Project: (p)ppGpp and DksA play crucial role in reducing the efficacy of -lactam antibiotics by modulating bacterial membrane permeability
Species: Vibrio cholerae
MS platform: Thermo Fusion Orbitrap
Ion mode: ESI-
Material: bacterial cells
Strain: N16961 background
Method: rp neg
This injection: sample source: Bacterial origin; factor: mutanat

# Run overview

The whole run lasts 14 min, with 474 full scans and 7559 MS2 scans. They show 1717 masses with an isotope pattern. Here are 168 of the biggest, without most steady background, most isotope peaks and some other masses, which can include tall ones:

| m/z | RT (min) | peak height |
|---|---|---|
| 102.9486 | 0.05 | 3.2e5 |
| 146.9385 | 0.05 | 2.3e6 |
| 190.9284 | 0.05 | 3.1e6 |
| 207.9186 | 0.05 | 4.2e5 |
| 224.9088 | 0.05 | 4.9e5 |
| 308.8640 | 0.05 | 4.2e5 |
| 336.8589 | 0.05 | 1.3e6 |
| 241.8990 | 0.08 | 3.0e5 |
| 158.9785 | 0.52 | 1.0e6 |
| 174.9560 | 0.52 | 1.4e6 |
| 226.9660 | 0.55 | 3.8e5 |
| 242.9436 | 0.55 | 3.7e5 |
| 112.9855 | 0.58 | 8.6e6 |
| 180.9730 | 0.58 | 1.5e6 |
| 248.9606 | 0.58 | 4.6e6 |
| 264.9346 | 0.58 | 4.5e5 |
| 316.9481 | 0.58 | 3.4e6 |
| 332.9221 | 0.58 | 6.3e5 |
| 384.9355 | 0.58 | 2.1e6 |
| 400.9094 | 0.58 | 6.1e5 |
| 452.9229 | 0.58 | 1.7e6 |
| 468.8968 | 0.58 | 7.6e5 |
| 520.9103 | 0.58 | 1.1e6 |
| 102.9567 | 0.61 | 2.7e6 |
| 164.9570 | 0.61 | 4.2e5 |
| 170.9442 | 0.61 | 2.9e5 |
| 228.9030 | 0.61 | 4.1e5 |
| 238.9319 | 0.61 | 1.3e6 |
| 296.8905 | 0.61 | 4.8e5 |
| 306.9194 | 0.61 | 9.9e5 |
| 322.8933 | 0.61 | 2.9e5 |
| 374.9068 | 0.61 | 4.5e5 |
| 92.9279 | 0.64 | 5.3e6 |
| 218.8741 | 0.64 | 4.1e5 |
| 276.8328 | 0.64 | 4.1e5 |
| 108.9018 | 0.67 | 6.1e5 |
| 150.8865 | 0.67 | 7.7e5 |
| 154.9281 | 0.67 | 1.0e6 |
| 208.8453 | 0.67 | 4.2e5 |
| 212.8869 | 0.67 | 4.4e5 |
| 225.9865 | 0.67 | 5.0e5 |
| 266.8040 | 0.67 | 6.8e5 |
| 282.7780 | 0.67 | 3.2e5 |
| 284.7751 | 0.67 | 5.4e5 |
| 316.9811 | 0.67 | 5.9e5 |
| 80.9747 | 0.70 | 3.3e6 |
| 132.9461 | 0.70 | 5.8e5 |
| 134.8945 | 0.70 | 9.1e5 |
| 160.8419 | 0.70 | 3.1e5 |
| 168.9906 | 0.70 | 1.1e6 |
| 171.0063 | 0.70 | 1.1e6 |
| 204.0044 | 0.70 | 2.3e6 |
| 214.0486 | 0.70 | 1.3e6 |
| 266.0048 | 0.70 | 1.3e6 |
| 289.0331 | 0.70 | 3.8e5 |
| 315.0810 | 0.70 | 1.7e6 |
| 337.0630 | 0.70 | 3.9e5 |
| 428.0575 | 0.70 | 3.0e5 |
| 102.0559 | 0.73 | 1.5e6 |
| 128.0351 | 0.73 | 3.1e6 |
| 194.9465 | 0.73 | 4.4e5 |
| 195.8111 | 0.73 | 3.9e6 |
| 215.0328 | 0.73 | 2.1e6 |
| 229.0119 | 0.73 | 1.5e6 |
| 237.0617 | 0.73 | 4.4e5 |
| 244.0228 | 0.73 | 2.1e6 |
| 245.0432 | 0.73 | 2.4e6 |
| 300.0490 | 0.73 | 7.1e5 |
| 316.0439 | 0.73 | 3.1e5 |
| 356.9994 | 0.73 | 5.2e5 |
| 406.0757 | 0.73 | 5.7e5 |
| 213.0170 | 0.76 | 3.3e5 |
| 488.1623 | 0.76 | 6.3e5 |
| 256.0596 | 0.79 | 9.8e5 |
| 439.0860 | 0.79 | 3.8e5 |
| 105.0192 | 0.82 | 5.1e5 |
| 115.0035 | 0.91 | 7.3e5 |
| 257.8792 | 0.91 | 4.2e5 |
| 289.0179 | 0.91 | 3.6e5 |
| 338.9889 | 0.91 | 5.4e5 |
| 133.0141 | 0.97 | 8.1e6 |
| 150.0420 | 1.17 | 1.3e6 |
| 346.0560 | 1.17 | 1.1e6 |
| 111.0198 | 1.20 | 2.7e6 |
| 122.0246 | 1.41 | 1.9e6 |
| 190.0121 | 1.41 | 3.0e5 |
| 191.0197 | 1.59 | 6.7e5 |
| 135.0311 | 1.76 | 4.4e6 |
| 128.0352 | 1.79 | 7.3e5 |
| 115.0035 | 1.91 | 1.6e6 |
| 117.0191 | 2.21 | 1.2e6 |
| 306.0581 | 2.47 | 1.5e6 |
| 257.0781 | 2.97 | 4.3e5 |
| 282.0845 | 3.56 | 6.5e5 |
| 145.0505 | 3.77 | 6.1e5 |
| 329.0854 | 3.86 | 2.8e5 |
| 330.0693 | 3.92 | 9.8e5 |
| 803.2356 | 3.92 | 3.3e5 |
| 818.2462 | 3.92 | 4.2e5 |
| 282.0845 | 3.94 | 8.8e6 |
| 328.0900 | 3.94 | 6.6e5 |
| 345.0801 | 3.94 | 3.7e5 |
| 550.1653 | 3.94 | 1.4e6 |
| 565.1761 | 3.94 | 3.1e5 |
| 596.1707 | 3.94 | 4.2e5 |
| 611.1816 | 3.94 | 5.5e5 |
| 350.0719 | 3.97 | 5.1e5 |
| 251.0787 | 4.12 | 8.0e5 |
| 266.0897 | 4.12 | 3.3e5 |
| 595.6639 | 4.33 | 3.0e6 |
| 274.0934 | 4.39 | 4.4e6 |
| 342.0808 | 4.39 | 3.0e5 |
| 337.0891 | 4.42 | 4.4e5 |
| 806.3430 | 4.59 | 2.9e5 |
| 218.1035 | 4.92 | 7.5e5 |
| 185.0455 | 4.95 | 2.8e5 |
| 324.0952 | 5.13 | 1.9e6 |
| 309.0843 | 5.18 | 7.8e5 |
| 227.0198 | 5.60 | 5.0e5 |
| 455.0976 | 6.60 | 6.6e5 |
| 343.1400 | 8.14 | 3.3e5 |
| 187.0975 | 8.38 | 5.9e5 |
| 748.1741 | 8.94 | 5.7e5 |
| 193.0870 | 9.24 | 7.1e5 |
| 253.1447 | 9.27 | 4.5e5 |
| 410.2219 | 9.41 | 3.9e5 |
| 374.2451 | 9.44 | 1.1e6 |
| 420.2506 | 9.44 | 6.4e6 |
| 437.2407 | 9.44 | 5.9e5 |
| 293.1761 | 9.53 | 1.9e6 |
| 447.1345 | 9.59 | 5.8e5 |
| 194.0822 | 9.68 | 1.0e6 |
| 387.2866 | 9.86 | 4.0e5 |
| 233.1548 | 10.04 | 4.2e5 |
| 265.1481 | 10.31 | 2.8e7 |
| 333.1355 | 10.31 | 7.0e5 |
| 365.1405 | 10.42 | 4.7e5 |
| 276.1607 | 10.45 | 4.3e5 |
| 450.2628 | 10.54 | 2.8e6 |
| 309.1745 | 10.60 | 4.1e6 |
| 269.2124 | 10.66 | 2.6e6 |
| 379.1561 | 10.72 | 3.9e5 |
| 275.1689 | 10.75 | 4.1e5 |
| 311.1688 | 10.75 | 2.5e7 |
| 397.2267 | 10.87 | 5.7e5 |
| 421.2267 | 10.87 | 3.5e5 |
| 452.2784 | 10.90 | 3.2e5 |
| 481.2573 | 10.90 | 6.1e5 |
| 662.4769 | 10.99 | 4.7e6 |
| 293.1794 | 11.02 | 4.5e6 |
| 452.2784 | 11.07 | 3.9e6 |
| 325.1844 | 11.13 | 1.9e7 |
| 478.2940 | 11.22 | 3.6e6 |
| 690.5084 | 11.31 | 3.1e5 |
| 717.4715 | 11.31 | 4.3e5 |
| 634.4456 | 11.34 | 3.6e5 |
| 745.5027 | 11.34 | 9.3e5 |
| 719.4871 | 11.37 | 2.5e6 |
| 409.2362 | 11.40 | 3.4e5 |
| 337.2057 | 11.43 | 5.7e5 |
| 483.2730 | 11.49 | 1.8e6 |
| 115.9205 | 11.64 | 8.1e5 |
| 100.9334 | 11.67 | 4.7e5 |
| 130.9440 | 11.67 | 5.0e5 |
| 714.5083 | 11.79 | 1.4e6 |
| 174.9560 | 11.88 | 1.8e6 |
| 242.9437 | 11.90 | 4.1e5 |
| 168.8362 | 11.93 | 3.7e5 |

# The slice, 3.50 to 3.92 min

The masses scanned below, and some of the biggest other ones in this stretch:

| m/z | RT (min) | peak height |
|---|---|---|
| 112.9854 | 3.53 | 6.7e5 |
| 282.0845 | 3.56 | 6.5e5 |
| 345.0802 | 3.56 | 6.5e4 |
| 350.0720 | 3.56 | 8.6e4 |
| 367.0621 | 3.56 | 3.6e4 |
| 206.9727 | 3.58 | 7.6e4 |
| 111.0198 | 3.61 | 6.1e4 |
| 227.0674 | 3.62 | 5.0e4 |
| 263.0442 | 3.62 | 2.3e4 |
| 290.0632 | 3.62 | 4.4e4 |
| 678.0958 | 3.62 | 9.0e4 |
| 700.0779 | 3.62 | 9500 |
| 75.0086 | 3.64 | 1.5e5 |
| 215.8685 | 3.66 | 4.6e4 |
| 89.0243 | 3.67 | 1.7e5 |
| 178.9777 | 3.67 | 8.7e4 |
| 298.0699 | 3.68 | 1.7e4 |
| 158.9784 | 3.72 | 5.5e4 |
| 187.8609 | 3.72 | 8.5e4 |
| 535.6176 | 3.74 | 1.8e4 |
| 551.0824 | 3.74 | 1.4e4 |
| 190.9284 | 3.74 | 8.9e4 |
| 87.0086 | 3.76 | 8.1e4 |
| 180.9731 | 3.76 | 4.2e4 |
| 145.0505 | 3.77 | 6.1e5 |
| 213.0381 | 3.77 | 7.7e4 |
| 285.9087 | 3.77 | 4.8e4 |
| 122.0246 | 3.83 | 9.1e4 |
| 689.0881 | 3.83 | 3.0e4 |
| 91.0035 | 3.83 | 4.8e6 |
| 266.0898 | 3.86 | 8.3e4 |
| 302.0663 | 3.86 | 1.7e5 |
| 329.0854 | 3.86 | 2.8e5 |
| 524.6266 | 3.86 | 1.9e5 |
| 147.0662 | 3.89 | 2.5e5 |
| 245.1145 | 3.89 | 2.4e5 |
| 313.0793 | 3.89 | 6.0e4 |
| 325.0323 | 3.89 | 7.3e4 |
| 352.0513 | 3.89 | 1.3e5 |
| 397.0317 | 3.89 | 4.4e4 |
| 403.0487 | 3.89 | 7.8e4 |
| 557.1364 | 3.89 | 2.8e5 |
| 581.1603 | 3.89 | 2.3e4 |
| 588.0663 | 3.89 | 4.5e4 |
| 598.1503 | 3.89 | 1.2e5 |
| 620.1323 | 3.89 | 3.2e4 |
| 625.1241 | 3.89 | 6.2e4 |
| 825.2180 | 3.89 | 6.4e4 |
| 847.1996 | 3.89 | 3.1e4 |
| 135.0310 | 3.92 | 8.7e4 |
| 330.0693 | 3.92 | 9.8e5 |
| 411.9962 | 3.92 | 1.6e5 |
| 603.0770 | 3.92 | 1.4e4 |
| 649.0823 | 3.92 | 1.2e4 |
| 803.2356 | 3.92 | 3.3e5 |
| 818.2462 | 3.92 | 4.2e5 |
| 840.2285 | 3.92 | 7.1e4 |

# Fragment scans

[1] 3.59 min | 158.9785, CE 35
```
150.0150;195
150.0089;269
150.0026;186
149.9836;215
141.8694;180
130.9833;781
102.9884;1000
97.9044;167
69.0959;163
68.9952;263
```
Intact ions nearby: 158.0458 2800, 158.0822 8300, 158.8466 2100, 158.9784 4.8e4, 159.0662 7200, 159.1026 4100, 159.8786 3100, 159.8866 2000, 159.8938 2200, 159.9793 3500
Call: Probably not a sample metabolite as such: magnesium adduct ion, MgC3H3O6-. A better scan would help confirm this. Confidence 0.84.

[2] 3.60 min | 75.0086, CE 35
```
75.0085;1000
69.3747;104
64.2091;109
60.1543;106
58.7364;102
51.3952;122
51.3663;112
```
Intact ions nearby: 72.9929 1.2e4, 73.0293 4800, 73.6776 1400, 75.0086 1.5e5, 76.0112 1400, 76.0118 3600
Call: Ion formula C2H3O3-; adduct and structure open. A better scan would help confirm this.

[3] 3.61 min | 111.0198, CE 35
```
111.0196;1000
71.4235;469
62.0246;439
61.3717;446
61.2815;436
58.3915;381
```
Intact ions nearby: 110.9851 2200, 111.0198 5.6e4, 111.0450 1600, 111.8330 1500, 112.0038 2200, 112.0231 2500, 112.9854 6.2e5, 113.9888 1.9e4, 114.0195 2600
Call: Best ion formula, uncertain: C4H3N2O2-. May be an in-source fragment. Some main peaks are unassigned, so the spectrum may be mixed.

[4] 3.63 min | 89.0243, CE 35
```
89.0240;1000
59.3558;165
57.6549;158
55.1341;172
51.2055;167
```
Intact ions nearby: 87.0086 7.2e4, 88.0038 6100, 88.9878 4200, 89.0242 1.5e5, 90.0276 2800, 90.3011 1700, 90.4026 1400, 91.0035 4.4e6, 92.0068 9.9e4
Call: Best ion formula, uncertain: C3H5O3-. May be an in-source fragment.

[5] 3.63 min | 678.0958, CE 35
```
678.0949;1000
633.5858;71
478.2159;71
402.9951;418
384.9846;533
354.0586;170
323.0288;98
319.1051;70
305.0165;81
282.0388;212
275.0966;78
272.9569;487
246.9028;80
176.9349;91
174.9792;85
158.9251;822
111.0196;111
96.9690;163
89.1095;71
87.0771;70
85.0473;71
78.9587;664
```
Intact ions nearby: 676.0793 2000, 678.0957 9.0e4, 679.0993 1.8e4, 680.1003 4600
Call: Ion formula C20H30N3O19P2-; adduct and structure open. Confidence 1.00. Class: Pyrimidine nucleotides.
Assigned peaks:
78.9587 O3P-
96.9690 H2O4P-
111.0196 C4H3N2O2-
174.9792 C5H4O5P-
275.0966 C12H21O3P2-
282.0388 C8H13NO8P-
319.1051 C12H20N2O6P-
354.0586 C11H17NO10P-
678.0949 precursor

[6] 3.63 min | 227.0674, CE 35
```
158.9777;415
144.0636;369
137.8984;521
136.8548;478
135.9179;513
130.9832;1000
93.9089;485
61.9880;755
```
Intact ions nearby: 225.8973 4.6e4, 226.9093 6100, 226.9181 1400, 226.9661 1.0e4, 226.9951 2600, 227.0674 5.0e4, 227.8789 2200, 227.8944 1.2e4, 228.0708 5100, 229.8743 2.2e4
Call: Ion formula C9H11N2O5-; adduct and structure open. This ion alone may not settle the call. Some main peaks are unassigned, so the spectrum may be mixed.

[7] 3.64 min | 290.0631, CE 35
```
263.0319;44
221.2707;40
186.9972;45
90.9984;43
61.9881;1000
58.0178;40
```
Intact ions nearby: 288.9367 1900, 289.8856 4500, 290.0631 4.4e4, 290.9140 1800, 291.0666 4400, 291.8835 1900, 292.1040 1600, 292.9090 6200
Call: Comes out with scan 6, and together they fit one molecule, C9H12N2O5, as [M-H]- there and [M+NO3]- here. Going by this scan only: Formula candidates: C9H12N3O8-, score 0.59. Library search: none.

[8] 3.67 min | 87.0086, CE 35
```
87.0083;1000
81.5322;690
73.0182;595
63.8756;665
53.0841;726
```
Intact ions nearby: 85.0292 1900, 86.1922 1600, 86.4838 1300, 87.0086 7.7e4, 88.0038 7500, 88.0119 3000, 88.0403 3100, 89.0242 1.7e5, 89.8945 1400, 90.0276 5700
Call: Ion formula C3H3O3-; adduct and structure open. May be an in-source fragment. Some main peaks are unassigned, so the spectrum may be mixed.

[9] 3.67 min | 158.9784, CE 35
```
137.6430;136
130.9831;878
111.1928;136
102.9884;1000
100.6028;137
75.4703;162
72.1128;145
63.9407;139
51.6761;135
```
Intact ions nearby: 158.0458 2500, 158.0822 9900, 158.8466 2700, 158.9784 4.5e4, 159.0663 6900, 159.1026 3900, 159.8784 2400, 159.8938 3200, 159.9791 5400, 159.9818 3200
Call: Probably not a sample metabolite as such: magnesium adduct ion, MgC3H3O6-. A better scan would help confirm this. Confidence 0.84.

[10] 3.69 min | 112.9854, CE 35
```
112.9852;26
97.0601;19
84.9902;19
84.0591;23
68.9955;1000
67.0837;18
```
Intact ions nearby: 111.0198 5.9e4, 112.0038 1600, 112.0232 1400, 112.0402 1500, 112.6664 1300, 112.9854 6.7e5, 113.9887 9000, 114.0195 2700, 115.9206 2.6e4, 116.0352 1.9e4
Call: Tentatively Trifluoroacetic acid, O=C(O)C(F)(F)F (C2HF3O2, [M-H]-). Confidence 0.54.
Candidates for C2HF3O2 [M-H]-, with the chance of each:
Trifluoroacetic acid, O=C(O)C(F)(F)F, p=0.54
none of these, p=0.46
Assigned peaks:
68.9955 CF3- (CO2 lost)
112.9852 precursor

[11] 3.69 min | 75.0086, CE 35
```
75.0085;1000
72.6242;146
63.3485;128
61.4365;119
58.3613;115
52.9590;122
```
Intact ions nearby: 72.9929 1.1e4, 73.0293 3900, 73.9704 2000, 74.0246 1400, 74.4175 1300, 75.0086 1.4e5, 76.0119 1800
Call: Ion formula C2H3O3-; adduct and structure open. A better scan would help confirm this.

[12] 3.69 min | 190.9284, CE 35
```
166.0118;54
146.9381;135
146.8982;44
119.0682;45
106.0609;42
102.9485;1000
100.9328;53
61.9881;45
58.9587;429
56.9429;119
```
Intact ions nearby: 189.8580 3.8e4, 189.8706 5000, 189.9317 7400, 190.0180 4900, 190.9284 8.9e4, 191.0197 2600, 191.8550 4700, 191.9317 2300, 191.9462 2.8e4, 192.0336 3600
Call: Reads as inorganic or metal-containing ion. Confidence 0.80.

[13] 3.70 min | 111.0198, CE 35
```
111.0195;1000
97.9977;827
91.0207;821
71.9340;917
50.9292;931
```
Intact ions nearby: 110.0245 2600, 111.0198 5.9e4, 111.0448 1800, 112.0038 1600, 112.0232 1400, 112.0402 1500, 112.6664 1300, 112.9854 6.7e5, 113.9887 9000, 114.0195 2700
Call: Best ion formula, uncertain: C4H3N2O2-. May be an in-source fragment. Some main peaks are unassigned, so the spectrum may be mixed.

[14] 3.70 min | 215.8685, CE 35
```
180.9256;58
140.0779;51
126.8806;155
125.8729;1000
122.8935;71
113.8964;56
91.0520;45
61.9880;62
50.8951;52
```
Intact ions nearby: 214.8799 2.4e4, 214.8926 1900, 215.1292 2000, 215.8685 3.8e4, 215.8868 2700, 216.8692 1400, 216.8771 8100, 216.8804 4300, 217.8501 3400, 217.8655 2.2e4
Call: Reads as inorganic or metal-containing ion. Confidence 0.80.

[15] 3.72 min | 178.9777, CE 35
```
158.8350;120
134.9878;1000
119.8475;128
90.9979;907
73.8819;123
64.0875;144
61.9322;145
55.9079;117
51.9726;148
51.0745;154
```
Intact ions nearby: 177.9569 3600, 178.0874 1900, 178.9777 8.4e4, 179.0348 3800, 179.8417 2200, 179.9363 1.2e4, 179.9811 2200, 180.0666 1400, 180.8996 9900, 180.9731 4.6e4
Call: Reads as inorganic or metal-containing ion. Confidence 0.65.

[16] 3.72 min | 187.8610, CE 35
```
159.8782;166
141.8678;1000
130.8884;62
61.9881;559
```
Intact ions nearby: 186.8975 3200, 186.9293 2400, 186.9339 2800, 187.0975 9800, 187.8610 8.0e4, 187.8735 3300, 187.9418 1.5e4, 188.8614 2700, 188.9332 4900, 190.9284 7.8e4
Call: Reads as inorganic or metal-containing ion. A better scan would help confirm this. Confidence 0.78.

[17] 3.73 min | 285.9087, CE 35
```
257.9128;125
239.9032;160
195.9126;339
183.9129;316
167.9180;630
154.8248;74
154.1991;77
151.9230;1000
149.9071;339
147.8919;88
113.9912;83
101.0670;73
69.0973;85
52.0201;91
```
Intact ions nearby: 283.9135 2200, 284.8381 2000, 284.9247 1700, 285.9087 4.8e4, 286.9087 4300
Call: Reads as inorganic or metal-containing ion. Confidence 0.80.

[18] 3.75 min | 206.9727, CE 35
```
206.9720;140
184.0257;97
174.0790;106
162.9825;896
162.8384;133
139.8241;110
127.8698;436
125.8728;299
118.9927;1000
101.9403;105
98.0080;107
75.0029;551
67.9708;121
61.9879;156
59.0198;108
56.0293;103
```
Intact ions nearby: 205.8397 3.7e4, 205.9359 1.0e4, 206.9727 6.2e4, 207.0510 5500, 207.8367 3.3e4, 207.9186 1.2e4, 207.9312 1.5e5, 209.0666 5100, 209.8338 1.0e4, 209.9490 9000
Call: Reads as inorganic or metal-containing ion. Confidence 0.80.

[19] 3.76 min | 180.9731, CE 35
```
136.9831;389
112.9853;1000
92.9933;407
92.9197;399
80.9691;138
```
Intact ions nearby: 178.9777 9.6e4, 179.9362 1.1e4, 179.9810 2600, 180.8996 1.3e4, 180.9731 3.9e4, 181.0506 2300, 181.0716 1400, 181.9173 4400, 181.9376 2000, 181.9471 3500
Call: Tentatively Trifluoroacetic acid, O=C(O)C(F)(F)F (C2HF3O2, [M-H+HCOONa]-). This ion alone may not settle the call. Confidence 0.68.
Assigned peaks:
112.9853 C2F3O2- (CHNaO2 lost)
136.9831 C2HF3NaO2- (CO2 lost)

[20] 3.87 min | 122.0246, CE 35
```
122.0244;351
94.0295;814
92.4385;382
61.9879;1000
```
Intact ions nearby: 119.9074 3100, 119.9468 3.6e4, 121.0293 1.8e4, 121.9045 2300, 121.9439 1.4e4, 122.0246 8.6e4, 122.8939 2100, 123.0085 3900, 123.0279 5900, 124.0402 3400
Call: Best ion formula, uncertain: C6H4NO2-. Some main peaks are unassigned, so the spectrum may be mixed.

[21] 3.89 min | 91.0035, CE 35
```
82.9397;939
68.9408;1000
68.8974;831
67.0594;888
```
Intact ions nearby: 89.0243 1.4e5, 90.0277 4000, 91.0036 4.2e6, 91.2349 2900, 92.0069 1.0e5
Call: Reads as inorganic or metal-containing ion. Confidence 0.65.

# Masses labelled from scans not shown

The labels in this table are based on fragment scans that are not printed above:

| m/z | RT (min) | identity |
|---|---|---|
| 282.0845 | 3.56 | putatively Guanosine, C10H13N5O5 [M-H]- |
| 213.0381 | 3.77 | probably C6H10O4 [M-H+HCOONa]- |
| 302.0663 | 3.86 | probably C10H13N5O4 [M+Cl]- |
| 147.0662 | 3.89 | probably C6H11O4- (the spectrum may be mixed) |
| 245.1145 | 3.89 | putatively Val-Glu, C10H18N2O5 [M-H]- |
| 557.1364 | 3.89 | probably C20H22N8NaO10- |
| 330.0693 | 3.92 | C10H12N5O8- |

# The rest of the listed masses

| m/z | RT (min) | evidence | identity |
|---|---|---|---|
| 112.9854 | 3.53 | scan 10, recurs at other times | tentatively Trifluoroacetic acid, C2HF3O2 [M-H]-, usually a lab contaminant (perhaps background, or a peak's tail) |
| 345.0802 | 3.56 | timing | probably [M+NO3]- of the molecule that gives 282.0845 (putatively Guanosine) |
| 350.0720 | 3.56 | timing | probably [M-H+HCOONa]- of the molecule that gives 282.0845 (putatively Guanosine) |
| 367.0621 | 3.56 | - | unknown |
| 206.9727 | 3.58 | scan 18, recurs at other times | probably an inorganic or metal-containing ion (perhaps background, or a peak's tail) |
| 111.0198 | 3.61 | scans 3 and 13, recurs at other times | tentatively C4H3N2O2- (the spectrum may be mixed) (perhaps background, or a peak's tail) |
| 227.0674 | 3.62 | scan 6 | probably C9H11N2O5- (the spectrum may be mixed), which with 263.0442 and 290.0632 fits [M-H]- of C9H12N2O5 |
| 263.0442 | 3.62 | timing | probably [M+Cl]- of the molecule that gives 227.0674 (C9H12N2O5) |
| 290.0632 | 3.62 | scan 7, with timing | probably [M+NO3]- of the molecule that gives 227.0674 (C9H12N2O5) |
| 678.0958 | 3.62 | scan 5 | C20H30N3O19P2- |
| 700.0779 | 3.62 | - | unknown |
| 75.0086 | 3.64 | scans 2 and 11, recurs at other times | probably C2H3O3- (perhaps background, or a peak's tail) |
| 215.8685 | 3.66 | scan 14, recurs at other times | probably an inorganic or metal-containing ion (perhaps background, or a peak's tail) |
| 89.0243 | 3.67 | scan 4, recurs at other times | tentatively C3H5O3- (perhaps background, or a peak's tail) |
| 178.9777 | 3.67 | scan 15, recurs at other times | probably an inorganic or metal-containing ion (perhaps background, or a peak's tail) |
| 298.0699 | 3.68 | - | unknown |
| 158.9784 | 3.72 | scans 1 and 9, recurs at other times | probably a magnesium adduct ion (perhaps background, or a peak's tail) |
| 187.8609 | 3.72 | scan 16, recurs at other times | probably an inorganic or metal-containing ion (perhaps background, or a peak's tail) |
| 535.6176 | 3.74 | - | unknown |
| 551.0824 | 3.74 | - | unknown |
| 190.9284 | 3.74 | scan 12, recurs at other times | probably an inorganic or metal-containing ion (perhaps background, or a peak's tail) |
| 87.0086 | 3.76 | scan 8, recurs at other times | probably C3H3O3- (the spectrum may be mixed) (perhaps background, or a peak's tail) |
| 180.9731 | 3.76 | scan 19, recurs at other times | tentatively Trifluoroacetic acid, C2HF3O2 [M-H+HCOONa]-, usually a lab contaminant (perhaps background, or a peak's tail) |
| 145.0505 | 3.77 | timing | probably [M-H]- of the molecule that gives 213.0381 (C6H10O4) |
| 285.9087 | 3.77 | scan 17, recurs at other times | probably an inorganic or metal-containing ion (perhaps background, or a peak's tail) |
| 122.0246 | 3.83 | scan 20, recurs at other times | tentatively C6H4NO2- (the spectrum may be mixed) (perhaps background, or a peak's tail) |
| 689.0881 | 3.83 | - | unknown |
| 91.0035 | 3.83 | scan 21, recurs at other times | probably an inorganic or metal-containing ion (perhaps background, or a peak's tail) |
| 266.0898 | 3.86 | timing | probably [M-H]- of the molecule that gives 302.0663 (C10H13N5O4) |
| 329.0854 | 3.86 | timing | probably [M+NO3]- of the molecule that gives 302.0663 (C10H13N5O4) |
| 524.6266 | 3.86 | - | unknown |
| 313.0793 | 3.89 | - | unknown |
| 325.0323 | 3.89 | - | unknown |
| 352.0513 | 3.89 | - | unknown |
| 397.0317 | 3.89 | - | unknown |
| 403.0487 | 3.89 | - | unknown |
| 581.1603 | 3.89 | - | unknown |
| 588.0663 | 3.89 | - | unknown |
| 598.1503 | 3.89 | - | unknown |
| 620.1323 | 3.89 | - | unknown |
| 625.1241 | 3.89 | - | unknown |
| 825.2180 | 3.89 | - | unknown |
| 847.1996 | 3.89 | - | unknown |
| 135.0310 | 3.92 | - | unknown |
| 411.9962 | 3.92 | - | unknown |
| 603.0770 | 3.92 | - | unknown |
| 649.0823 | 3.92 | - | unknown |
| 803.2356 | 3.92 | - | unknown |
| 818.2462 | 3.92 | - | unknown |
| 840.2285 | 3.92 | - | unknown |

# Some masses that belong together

- At 3.56 min, 3 masses probably come from one molecule, putatively Guanosine (C10H13N5O5): 282.0845 [M-H]-, 345.0802 [M+NO3]- and 350.0720 [M-H+HCOONa]-.
- At 3.62 min, 3 masses probably come from one molecule, C9H12N2O5: 227.0674 [M-H]-, 263.0442 [M+Cl]- and 290.0632 [M+NO3]-.
- At 3.77 min, 2 masses probably come from one molecule, C6H10O4: 213.0381 [M-H+HCOONa]- and 145.0505 [M-H]-.
- At 3.86 min, 3 masses probably come from one molecule, C10H13N5O4: 302.0663 [M+Cl]-, 266.0898 [M-H]- and 329.0854 [M+NO3]-.